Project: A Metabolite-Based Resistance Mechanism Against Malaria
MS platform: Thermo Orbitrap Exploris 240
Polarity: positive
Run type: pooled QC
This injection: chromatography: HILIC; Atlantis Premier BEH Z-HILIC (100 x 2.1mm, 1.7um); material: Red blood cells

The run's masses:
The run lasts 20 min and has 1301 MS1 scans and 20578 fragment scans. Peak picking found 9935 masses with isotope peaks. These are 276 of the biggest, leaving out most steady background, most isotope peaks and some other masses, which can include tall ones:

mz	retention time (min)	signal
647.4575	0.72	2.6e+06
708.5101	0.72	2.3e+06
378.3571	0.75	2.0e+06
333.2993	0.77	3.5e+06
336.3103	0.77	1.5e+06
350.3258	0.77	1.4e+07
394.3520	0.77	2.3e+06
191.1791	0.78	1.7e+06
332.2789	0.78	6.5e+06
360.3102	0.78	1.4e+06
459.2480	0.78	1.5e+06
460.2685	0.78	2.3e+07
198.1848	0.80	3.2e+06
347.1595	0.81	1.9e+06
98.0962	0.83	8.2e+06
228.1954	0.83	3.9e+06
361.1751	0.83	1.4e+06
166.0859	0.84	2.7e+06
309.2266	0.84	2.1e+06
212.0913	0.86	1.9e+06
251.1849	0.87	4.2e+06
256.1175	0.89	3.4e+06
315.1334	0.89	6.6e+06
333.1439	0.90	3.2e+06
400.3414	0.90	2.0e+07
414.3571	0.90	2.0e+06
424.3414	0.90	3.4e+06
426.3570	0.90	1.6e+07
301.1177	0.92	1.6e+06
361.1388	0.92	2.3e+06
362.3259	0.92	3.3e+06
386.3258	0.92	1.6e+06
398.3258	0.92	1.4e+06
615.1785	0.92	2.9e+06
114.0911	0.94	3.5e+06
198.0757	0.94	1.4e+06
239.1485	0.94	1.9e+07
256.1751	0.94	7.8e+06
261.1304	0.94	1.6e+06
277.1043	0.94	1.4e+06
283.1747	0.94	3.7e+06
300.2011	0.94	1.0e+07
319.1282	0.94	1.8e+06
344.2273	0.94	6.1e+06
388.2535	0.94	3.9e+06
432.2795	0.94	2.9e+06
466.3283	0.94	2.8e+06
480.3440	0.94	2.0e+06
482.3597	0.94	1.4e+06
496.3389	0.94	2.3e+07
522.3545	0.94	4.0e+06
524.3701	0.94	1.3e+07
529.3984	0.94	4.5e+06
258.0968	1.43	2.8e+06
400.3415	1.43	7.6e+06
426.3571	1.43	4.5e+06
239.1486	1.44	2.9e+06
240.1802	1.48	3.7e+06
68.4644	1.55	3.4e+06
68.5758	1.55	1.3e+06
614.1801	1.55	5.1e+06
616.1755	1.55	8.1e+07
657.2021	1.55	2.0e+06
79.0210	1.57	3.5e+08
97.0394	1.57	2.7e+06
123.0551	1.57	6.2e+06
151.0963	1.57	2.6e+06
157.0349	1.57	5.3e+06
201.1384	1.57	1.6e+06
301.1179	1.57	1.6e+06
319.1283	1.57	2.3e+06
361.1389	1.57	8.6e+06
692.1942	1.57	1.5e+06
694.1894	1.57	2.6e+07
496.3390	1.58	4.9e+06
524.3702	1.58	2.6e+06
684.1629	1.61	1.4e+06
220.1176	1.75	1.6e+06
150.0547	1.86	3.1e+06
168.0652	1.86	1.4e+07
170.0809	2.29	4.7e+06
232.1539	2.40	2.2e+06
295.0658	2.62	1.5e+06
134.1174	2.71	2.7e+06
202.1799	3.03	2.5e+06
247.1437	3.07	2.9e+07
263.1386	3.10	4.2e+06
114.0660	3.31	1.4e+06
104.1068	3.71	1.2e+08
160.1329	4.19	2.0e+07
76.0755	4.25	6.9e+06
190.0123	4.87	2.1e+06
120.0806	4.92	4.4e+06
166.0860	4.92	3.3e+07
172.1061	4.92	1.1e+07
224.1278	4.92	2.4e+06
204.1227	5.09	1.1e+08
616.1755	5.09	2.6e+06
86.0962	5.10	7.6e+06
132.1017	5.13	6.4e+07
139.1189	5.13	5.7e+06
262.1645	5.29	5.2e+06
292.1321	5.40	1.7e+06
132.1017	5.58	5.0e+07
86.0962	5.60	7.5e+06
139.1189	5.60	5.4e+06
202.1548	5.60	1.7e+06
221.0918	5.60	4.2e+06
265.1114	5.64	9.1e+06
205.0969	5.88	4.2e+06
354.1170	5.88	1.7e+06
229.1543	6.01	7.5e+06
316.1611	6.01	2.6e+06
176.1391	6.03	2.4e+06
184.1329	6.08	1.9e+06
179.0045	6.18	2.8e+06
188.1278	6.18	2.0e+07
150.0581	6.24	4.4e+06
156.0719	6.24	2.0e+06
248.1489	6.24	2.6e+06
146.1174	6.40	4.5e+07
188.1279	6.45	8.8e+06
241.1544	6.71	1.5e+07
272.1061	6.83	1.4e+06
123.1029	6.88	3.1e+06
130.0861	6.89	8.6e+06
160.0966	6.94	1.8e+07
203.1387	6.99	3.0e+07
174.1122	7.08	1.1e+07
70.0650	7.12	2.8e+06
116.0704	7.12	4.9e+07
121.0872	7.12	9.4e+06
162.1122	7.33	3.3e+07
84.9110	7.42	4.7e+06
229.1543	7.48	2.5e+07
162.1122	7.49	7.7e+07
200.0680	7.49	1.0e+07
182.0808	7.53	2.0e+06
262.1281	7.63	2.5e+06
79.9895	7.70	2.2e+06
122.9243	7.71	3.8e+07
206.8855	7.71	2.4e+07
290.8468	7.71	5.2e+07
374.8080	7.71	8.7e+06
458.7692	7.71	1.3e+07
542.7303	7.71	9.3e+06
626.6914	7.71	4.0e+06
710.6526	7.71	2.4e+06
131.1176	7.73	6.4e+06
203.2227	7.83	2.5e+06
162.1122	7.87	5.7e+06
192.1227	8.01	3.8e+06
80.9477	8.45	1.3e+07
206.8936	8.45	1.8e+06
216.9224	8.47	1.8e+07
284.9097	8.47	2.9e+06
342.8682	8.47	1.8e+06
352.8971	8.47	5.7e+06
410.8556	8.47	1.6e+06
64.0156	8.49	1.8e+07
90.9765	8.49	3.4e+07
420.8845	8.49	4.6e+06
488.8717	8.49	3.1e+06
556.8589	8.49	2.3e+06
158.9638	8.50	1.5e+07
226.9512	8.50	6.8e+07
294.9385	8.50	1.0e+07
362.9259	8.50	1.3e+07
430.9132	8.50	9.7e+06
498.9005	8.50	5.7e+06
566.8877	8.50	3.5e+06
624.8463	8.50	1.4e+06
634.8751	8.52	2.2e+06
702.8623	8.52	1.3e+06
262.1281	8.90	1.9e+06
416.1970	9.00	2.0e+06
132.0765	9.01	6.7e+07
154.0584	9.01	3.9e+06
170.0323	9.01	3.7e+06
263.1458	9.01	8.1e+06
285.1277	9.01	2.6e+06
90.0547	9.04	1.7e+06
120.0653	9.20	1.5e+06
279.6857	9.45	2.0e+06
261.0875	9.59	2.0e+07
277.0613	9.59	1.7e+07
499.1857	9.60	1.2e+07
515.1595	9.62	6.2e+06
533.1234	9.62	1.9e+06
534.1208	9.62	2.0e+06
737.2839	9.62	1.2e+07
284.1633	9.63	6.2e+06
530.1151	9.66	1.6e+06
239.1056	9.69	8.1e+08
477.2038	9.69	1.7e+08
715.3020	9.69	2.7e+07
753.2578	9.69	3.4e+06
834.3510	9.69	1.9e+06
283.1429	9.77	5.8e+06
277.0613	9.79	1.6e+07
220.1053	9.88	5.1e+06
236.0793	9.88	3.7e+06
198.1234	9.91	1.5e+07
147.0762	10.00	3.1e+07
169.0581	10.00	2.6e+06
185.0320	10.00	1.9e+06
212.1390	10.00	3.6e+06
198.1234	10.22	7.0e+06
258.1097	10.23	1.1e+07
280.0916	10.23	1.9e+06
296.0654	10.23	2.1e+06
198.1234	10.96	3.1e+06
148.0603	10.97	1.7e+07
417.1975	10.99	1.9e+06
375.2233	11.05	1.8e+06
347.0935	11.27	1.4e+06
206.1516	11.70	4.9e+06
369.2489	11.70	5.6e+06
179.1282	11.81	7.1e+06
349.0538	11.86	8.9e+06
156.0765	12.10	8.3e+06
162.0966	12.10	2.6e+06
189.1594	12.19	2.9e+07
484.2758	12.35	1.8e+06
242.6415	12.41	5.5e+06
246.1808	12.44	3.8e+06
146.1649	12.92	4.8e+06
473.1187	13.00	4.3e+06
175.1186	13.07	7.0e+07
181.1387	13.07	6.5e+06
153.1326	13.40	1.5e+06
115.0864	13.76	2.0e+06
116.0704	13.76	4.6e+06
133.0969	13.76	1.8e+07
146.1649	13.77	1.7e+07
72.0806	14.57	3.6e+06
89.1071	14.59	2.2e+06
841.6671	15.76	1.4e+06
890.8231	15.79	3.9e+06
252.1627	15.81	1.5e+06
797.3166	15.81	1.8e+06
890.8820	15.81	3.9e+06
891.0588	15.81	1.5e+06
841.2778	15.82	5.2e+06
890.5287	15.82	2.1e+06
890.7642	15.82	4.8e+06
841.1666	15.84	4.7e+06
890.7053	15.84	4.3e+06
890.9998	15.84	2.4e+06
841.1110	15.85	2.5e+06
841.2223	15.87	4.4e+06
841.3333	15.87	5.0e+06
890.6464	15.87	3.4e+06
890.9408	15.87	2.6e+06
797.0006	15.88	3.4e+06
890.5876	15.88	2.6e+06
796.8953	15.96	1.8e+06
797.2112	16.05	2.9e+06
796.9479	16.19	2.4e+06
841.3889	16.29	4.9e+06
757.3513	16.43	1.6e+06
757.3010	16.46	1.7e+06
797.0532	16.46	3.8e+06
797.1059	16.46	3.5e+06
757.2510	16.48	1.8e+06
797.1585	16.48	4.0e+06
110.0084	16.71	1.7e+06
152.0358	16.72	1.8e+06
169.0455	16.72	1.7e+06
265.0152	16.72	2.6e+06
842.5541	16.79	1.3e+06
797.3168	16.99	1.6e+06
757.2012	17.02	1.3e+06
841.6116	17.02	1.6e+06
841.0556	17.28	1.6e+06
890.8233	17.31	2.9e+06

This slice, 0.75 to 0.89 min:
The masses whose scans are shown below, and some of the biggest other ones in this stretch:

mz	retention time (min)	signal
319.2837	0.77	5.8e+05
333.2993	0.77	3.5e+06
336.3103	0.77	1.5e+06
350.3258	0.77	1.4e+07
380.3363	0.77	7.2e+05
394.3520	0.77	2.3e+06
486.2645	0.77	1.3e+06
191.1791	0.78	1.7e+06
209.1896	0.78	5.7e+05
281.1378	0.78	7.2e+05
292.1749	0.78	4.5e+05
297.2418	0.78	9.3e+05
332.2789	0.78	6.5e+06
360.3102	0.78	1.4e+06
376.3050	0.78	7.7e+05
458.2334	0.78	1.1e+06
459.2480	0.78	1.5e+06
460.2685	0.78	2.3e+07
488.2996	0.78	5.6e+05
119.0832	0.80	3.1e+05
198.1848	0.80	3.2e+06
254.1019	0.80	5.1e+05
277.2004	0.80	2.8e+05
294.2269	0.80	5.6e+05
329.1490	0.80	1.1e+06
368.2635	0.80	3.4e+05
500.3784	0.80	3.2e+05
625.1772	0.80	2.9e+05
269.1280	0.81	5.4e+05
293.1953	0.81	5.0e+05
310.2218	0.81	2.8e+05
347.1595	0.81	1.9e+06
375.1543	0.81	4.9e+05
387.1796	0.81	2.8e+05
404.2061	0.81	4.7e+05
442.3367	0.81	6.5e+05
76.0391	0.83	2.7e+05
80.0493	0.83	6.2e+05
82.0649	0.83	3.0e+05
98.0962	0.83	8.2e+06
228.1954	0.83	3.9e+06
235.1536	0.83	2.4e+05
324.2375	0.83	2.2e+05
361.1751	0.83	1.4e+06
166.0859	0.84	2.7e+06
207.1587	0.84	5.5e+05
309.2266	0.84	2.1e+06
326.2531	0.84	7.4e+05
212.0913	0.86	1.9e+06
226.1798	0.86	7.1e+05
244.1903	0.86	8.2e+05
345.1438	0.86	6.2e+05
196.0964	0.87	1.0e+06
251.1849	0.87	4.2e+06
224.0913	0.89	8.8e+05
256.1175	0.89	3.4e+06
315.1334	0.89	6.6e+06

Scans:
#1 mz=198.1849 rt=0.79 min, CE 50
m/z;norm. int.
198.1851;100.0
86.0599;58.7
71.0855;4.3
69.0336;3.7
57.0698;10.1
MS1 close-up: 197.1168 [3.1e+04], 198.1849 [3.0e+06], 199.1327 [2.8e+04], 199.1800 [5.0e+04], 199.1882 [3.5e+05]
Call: Ion C12H24NO+, likely [M+H]+ of C12H23NO; structure open.
Chance of each structure:
  N-Octyl-2-pyrrolidone, CCCCCCCCN1CCCC1=O as [M+H]+, p=8%
  4-(octylamino)butanoic acid, CCCCCCCCNCCCC(=O)O as [M+H-H2O]+, p=6%
  other, p=86%
Assigned peaks:
  198.1851 C12H24NO+ precursor
  86.0599 C4H8NO+
  71.0855 C5H11+
  69.0336 C4H5O+
  57.0698 C4H9+

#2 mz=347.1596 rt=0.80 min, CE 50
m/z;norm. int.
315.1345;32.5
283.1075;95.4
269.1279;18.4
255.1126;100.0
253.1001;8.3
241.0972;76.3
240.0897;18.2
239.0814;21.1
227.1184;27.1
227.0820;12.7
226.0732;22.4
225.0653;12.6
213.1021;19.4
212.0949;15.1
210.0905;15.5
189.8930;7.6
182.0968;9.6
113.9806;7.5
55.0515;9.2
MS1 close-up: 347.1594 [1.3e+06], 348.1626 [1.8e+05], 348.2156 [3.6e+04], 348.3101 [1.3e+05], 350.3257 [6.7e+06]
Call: Ion C18H23N2O5+, likely [M+H]+ of C18H22N2O5; structure open.
Assigned peaks:
  315.1345 C17H19N2O4+
  283.1075 C16H15N2O3+
  269.1279 C16H17N2O2+
  255.1126 C15H15N2O2+
  241.0972 C14H13N2O2+
  240.0897 C14H12N2O2+•
  227.1184 C14H15N2O+
  227.0820 C13H11N2O2+
  226.0732 C13H10N2O2+•
  213.1021 C13H13N2O+
  212.0949 C13H12N2O+•
  210.0905 C14H12NO+
  182.0968 C13H12N+

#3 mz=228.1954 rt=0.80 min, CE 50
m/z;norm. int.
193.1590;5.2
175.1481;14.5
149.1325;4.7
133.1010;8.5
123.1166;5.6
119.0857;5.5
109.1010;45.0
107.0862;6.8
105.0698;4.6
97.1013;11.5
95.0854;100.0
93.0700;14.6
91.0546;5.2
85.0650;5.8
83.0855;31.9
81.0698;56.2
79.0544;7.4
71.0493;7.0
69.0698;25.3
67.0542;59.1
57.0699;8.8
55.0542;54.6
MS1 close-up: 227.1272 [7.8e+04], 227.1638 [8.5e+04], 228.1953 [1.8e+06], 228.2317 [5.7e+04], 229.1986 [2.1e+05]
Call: Composition C13H26NO2+; not identified further.
Assigned peaks:
  193.1590 C13H21O+
  175.1481 C13H19+
  149.1325 C11H17+
  133.1010 C10H13+
  123.1166 C9H15+
  119.0857 C9H11+
  109.1010 C8H13+
  107.0862 C8H11+
  105.0698 C8H9+
  97.1013 C7H13+
  95.0854 C7H11+
  93.0700 C7H9+
  91.0546 C7H7+
  85.0650 C5H9O+
  83.0855 C6H11+
  81.0698 C6H9+
  79.0544 C6H7+
  71.0493 C4H7O+
  69.0698 C5H9+
  67.0542 C5H7+
  57.0699 C4H9+
  55.0542 C4H7+

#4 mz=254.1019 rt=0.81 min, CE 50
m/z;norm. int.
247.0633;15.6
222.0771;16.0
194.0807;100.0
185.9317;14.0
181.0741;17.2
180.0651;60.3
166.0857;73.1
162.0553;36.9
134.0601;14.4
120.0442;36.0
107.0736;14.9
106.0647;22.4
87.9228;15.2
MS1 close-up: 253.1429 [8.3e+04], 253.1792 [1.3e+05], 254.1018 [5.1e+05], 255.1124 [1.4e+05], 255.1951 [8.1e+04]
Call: Composition C12H16NO5+; not identified further.
Assigned peaks:
  194.0807 C10H12NO3+
  181.0741 C9H11NO3+•
  180.0651 C9H10NO3+
  166.0857 C9H12NO2+
  162.0553 C9H8NO2+
  134.0601 C8H8NO+
  120.0442 C7H6NO+
  107.0736 C7H9N+•
  106.0647 C7H8N+

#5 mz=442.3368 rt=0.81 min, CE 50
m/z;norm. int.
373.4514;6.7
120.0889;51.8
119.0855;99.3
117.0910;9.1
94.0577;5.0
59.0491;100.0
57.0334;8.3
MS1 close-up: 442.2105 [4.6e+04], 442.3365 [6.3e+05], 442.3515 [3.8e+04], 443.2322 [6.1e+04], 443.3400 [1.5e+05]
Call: Tentatively PPG (7), CC(O)COC(C)COC(C)COC(C)COC(C)COC(C)COC(C)CO (C21H44O8, [M+NH4]+).
Chance of each structure for C21H44O8 [M+NH4]+:
  PPG (7), CC(O)COC(C)COC(C)COC(C)COC(C)COC(C)COC(C)CO, p=57%
  other, p=43%
Assigned peaks:
  119.0855 C9H11+
  117.0910 C6H13O2+
  59.0491 C3H7O+
  57.0334 C3H5O+

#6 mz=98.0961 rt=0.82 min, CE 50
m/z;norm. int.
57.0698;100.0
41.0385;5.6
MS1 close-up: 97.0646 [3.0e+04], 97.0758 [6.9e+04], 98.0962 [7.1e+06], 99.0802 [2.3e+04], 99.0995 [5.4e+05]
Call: Composition C6H12N+; not identified further.
Assigned peaks:
  57.0698 C4H9+
  41.0385 C3H5+

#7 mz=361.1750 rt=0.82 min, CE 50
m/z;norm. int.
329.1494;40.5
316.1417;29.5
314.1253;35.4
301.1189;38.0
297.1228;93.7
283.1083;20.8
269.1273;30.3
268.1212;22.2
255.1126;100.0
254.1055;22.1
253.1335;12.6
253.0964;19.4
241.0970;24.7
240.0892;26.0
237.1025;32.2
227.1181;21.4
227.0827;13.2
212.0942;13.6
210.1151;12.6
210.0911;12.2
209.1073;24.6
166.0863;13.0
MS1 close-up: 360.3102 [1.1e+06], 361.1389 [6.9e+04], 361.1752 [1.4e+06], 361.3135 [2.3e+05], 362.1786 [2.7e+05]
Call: Ion C19H25N2O5+, likely [M+H]+ of C19H24N2O5; structure open.
Assigned peaks:
  329.1494 C18H21N2O4+
  316.1417 C17H20N2O4+•
  314.1253 C17H18N2O4+•
  301.1189 C16H17N2O4+
  297.1228 C17H17N2O3+
  283.1083 C16H15N2O3+
  269.1273 C16H17N2O2+
  268.1212 C16H16N2O2+•
  255.1126 C15H15N2O2+
  254.1055 C15H14N2O2+•
  253.1335 C16H17N2O+
  241.0970 C14H13N2O2+
  240.0892 C14H12N2O2+•
  227.1181 C14H15N2O+
  212.0942 C13H12N2O+•
  210.1151 C14H14N2+•
  210.0911 C14H12NO+
  209.1073 C14H13N2+
  166.0863 C9H12NO2+

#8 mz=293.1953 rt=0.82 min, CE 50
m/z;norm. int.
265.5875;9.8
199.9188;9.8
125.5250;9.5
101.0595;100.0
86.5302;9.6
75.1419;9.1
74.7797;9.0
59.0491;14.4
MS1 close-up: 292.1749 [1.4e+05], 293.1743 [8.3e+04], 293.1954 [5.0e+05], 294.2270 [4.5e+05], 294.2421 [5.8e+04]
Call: Composition C14H29O6+; not identified further.
Chance of each structure for C14H28O6 [M+H]+:
  CC(=O)OC(C)COC(C)COC(C)COC(C)CO (in silico), p=10%
  CC(=O)OC(C)COC(C)COCC(C)OCC(C)O (in silico), p=3%
  other, p=87%
Assigned peaks:
  101.0595 C5H9O2+
  59.0491 C3H7O+

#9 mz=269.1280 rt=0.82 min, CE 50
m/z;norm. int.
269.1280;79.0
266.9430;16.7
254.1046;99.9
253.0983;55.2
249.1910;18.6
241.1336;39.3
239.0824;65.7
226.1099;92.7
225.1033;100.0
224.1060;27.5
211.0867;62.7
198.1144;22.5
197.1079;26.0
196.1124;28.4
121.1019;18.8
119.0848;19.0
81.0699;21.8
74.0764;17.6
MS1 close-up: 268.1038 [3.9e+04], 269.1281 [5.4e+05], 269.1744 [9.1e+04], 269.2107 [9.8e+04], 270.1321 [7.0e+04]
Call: Elutes with scan 2, whose fragments include this mass, so it may be a piece formed before the scan. From this scan alone: Ion C16H17N2O2+, likely [M+H]+ of C16H16N2O2; structure open.
Chance of each structure for C16H16N2O2 [M+H]+:
  C=C1C=C(C)c2cc3c(C)cc(O)nc3c(O)c2N1C, p=24%
  CC1=C(C)CC2=C(C1)C(=O)c1nc(C)c(C)nc1C2=O, p=9%
  CC1(C)C(=O)Nc2cc3c4c([nH]c3cc21)C(=O)CCC4 (in silico), p=3%
  other, p=64%
Assigned peaks:
  269.1280 C16H17N2O2+ precursor
  254.1046 C15H14N2O2+•
  241.1336 C15H17N2O+
  226.1099 C14H14N2O+•
  224.1060 C15H14NO+
  211.0867 C13H11N2O+
  198.1144 C13H14N2+•
  197.1079 C13H13N2+
  196.1124 C14H14N+
  121.1019 C9H13+
  119.0848 C9H11+
  81.0699 C6H9+

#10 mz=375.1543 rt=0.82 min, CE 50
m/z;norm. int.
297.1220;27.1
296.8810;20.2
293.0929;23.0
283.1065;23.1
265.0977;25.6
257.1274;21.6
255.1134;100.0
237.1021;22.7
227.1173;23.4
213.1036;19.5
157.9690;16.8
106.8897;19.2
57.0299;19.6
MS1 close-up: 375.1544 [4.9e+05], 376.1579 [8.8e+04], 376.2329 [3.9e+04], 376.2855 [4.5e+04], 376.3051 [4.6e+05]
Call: Composition C19H23N2O6+; not identified further. This scan alone may not settle the call.
Chance of each structure for C19H22N2O6 [M+H]+:
  Cc1cc2cc3c(=O)[nH]c(=O)cc-3n(CC(O)C(O)C(O)CO)c2cc1C, p=22%
  other, p=78%
Assigned peaks:
  283.1065 C16H15N2O3+
  265.0977 C16H13N2O2+
  257.1274 C15H17N2O2+
  255.1134 C15H15N2O2+
  237.1021 C15H13N2O+
  227.1173 C14H15N2O+

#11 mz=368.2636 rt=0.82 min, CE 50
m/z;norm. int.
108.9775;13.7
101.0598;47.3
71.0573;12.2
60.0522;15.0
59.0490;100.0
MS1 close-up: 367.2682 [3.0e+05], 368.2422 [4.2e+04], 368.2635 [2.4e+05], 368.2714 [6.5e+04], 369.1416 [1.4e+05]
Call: Ion C17H38NO7+, likely [M+NH4]+ of C17H34O7; structure open.
Chance of each structure for C17H34O7 [M+NH4]+:
  CC(=O)OC(C)COC(C)COC(C)COC(C)COC(C)CO (in silico), p=6%
  CC(=O)OCC(C)OCC(C)OCC(C)OCC(C)OCC(C)O (in silico), p=6%
  other, p=88%
Assigned peaks:
  101.0598 C5H9O2+
  59.0490 C3H7O+

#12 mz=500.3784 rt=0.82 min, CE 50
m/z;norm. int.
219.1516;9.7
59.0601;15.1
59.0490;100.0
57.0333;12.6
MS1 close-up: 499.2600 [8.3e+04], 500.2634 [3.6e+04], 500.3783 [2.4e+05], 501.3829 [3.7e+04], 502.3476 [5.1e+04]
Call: Tentatively PPG (8), CC(O)COC(C)COC(C)COC(C)COC(C)COC(C)COC(C)COC(C)CO (C24H50O9, [M+NH4]+).
Chance of each structure for C24H50O9 [M+NH4]+:
  PPG (8), CC(O)COC(C)COC(C)COC(C)COC(C)COC(C)COC(C)COC(C)CO, p=54%
  other, p=46%
Assigned peaks:
  59.0490 C3H7O+
  57.0333 C3H5O+

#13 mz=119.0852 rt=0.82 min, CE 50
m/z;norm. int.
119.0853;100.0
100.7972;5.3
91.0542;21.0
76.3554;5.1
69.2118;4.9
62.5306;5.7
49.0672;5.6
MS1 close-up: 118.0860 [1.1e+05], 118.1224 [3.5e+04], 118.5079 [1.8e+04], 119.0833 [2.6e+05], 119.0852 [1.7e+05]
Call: Composition C9H11+; not identified further. This scan alone may not settle the call.

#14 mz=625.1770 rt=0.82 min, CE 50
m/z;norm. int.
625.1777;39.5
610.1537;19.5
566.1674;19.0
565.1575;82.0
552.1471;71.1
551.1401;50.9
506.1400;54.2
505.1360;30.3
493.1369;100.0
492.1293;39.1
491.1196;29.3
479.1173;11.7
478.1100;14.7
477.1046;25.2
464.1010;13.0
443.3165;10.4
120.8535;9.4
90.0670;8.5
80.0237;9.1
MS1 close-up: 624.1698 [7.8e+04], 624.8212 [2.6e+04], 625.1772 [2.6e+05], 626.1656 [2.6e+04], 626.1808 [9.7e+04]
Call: Losses from the precursor: C2H4O2 to 565.1575. Ranked ion formulas (unconfirmed): C29H29N4O12+, score 0.13.

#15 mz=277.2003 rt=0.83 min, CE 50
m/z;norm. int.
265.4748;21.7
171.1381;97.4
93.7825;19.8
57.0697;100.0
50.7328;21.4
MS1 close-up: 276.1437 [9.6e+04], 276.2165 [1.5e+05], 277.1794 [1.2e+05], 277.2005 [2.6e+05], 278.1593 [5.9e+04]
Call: Composition C14H29O5+; not identified further.
Chance of each structure for C14H28O5 [M+H]+:
  2-[2-(2-hydroxyethoxy)ethoxy]ethyl 2-ethylhexanoate, CCCCC(CC)C(=O)OCCOCCOCCO, p=13%
  2-[2-(2-hydroxyethoxy)ethoxy]ethyl octanoate, CCCCCCCC(=O)OCCOCCOCCO, p=5%
  2-[2-(2-hydroxyethoxy)ethoxy]ethyl 6-methylheptanoate, CC(C)CCCCC(=O)OCCOCCOCCO, p=4%
  other, p=78%
Assigned peaks:
  171.1381 C10H19O2+
  57.0697 C4H9+

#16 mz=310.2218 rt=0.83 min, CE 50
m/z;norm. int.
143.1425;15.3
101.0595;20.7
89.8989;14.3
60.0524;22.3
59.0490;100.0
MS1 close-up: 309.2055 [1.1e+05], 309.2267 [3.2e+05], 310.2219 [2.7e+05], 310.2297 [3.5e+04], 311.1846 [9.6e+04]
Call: Composition C14H32NO6+; not identified further.
Assigned peaks:
  143.1425 C9H19O+
  101.0595 C5H9O2+
  59.0490 C3H7O+

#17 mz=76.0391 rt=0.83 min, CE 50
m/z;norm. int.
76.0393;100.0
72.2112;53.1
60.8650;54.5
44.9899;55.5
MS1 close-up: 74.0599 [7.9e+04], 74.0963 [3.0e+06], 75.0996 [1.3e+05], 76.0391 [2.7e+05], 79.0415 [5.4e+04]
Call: Tentative composition C2H6NO2+. This scan alone may not settle the call. Much of the strong signal is not assigned to this ion.

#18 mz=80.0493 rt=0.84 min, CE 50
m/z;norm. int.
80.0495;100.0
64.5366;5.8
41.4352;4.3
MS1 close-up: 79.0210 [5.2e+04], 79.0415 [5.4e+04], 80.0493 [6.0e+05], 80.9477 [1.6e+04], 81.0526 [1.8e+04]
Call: Composition C5H6N+; not identified further. Possibly formed in the source.

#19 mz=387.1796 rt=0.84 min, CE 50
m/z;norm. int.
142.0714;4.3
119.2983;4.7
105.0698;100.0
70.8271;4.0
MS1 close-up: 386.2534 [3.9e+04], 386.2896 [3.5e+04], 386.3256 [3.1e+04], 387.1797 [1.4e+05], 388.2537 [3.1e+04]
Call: Ion C22H27O6+, likely [M+H]+ of C22H26O6; structure open. This scan alone may not settle the call.
Chance of each structure for C22H26O6 [M+H]+:
  Cc1ccc(C2OC3COC(c4ccc(C)cc4)OC3C(C(O)CO)O2)cc1, p=42%
  Cc1ccccc1C1OC2COC(c3ccccc3C)OC2C(C(O)CO)O1, p=6%
  Cc1ccc(C2OCC(C3OC(c4ccc(C)cc4)OC3C(O)CO)O2)cc1, p=3%
  Cc1ccc(C2OCC(C(O)C(O)C3COC(c4ccc(C)cc4)O3)O2)cc1, p=3%
  other, p=46%
Assigned peaks:
  105.0698 C8H9+

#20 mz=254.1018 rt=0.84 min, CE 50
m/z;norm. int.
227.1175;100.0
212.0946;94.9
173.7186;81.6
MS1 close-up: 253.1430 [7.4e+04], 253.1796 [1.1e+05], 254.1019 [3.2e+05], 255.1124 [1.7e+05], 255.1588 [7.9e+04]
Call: Composition C12H16NO5+; not identified further. This scan alone may not settle the call. Much of the strong signal is not assigned to this ion.

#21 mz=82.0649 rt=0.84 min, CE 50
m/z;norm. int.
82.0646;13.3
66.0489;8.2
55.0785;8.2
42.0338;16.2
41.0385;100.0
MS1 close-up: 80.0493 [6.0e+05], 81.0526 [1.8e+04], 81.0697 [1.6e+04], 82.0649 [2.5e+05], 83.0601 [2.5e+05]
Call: Composition C5H8N+; not identified further. Possibly formed in the source.
Assigned peaks:
  82.0646 C5H8N+ precursor
  42.0338 C2H4N+
  41.0385 C3H5+

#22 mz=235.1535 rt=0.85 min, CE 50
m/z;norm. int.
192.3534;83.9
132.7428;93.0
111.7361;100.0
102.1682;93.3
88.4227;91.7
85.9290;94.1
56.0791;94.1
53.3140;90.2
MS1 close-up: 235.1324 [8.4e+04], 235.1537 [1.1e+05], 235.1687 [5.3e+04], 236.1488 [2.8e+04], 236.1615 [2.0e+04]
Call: Tentative composition C11H23O5+. This scan alone may not settle the call. Much of the strong signal is not assigned to this ion. The spectrum may be mixed.

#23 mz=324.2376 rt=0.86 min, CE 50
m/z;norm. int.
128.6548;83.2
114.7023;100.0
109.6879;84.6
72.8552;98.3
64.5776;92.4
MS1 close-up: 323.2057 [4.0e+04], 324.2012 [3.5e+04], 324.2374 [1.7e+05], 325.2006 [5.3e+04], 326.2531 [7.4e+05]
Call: Tentative composition C15H34NO6+. This scan alone may not settle the call. Much of the strong signal is not assigned to this ion.

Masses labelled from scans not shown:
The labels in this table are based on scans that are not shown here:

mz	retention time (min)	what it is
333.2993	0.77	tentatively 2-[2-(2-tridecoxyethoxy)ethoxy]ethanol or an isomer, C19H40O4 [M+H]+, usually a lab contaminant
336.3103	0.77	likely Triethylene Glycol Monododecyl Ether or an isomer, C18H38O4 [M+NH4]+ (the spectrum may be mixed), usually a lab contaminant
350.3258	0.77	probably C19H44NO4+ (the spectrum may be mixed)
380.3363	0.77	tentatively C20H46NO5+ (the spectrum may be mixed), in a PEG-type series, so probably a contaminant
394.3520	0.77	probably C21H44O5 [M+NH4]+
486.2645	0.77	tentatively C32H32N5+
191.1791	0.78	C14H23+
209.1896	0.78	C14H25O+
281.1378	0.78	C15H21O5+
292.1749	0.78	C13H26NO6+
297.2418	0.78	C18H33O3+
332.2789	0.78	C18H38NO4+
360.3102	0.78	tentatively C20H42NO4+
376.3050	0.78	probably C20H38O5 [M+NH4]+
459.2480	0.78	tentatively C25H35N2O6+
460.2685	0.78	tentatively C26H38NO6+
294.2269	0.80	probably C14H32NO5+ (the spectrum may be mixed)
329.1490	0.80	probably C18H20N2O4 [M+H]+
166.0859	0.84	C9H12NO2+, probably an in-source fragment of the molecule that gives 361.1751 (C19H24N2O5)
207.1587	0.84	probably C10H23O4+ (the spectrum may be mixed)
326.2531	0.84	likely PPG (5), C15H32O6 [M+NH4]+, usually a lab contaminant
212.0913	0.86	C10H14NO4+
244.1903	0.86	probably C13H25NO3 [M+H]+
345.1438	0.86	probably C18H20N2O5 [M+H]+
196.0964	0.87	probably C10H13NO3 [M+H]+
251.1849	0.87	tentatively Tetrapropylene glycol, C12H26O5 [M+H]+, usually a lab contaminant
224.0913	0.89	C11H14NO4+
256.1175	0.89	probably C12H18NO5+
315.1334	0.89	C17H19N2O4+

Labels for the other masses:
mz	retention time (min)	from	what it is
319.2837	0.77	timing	probably [M+H]+ of the molecule that gives 336.3103 (likely Triethylene Glycol Monododecyl Ether or an isomer), usually a lab contaminant
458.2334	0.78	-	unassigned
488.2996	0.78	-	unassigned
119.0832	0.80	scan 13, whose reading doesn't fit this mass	unassigned
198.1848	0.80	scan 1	probably C12H23NO [M+H]+
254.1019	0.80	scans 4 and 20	C12H16NO5+
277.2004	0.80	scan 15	C14H29O5+
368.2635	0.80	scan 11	probably C17H34O7 [M+NH4]+
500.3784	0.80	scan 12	tentatively PPG (8), C24H50O9 [M+NH4]+, usually a lab contaminant
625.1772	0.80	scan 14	unassigned
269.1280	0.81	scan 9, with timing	C16H17N2O2+, probably an in-source fragment of the molecule that gives 347.1595 (C18H22N2O5)
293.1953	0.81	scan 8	C14H29O6+
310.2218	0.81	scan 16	C14H32NO6+
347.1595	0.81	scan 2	probably C18H22N2O5 [M+H]+
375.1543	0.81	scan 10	probably C19H23N2O6+
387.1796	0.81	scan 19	probably C22H26O6 [M+H]+
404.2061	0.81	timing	probably [M+NH4]+ of the molecule that gives 387.1796 (C22H26O6)
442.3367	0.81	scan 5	tentatively PPG (7), C21H44O8 [M+NH4]+, usually a lab contaminant
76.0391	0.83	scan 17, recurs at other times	tentatively C2H6NO2+ (the spectrum may be mixed) (perhaps background, or a peak's tail)
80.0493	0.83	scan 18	probably C5H6N+
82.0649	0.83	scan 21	C5H8N+
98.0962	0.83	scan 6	C6H12N+
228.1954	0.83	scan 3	C13H26NO2+
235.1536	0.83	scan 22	tentatively C11H23O5+ (the spectrum may be mixed)
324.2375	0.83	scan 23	tentatively C15H34NO6+ (the spectrum may be mixed)
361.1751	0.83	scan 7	probably C19H24N2O5 [M+H]+
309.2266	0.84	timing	probably [M+H]+ of the molecule that gives 326.2531 (likely PPG (5)), usually a lab contaminant
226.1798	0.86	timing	probably [M+H-H2O]+ of the molecule that gives 244.1903 (C13H25NO3)

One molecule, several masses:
- At 0.77 min, 2 masses probably come from one molecule, likely Triethylene Glycol Monododecyl Ether or an isomer (C18H38O4), usually a lab contaminant: 336.3103 [M+NH4]+ and 319.2837 [M+H]+.
- At 0.81 min, 2 masses probably come from one molecule, C18H22N2O5: 347.1595 [M+H]+ and 269.1280 fragment.
- At 0.81 min, 2 masses probably come from one molecule, C22H26O6: 387.1796 [M+H]+ and 404.2061 [M+NH4]+.
- At 0.83 min, 2 masses probably come from one molecule, C19H24N2O5: 361.1751 [M+H]+ and 166.0859 fragment.
- At 0.84 min, 2 masses probably come from one molecule, likely PPG (5) (C15H32O6), usually a lab contaminant: 326.2531 [M+NH4]+ and 309.2266 [M+H]+.
- At 0.86 min, 2 masses probably come from one molecule, C13H25NO3: 244.1903 [M+H]+ and 226.1798 [M+H-H2O]+.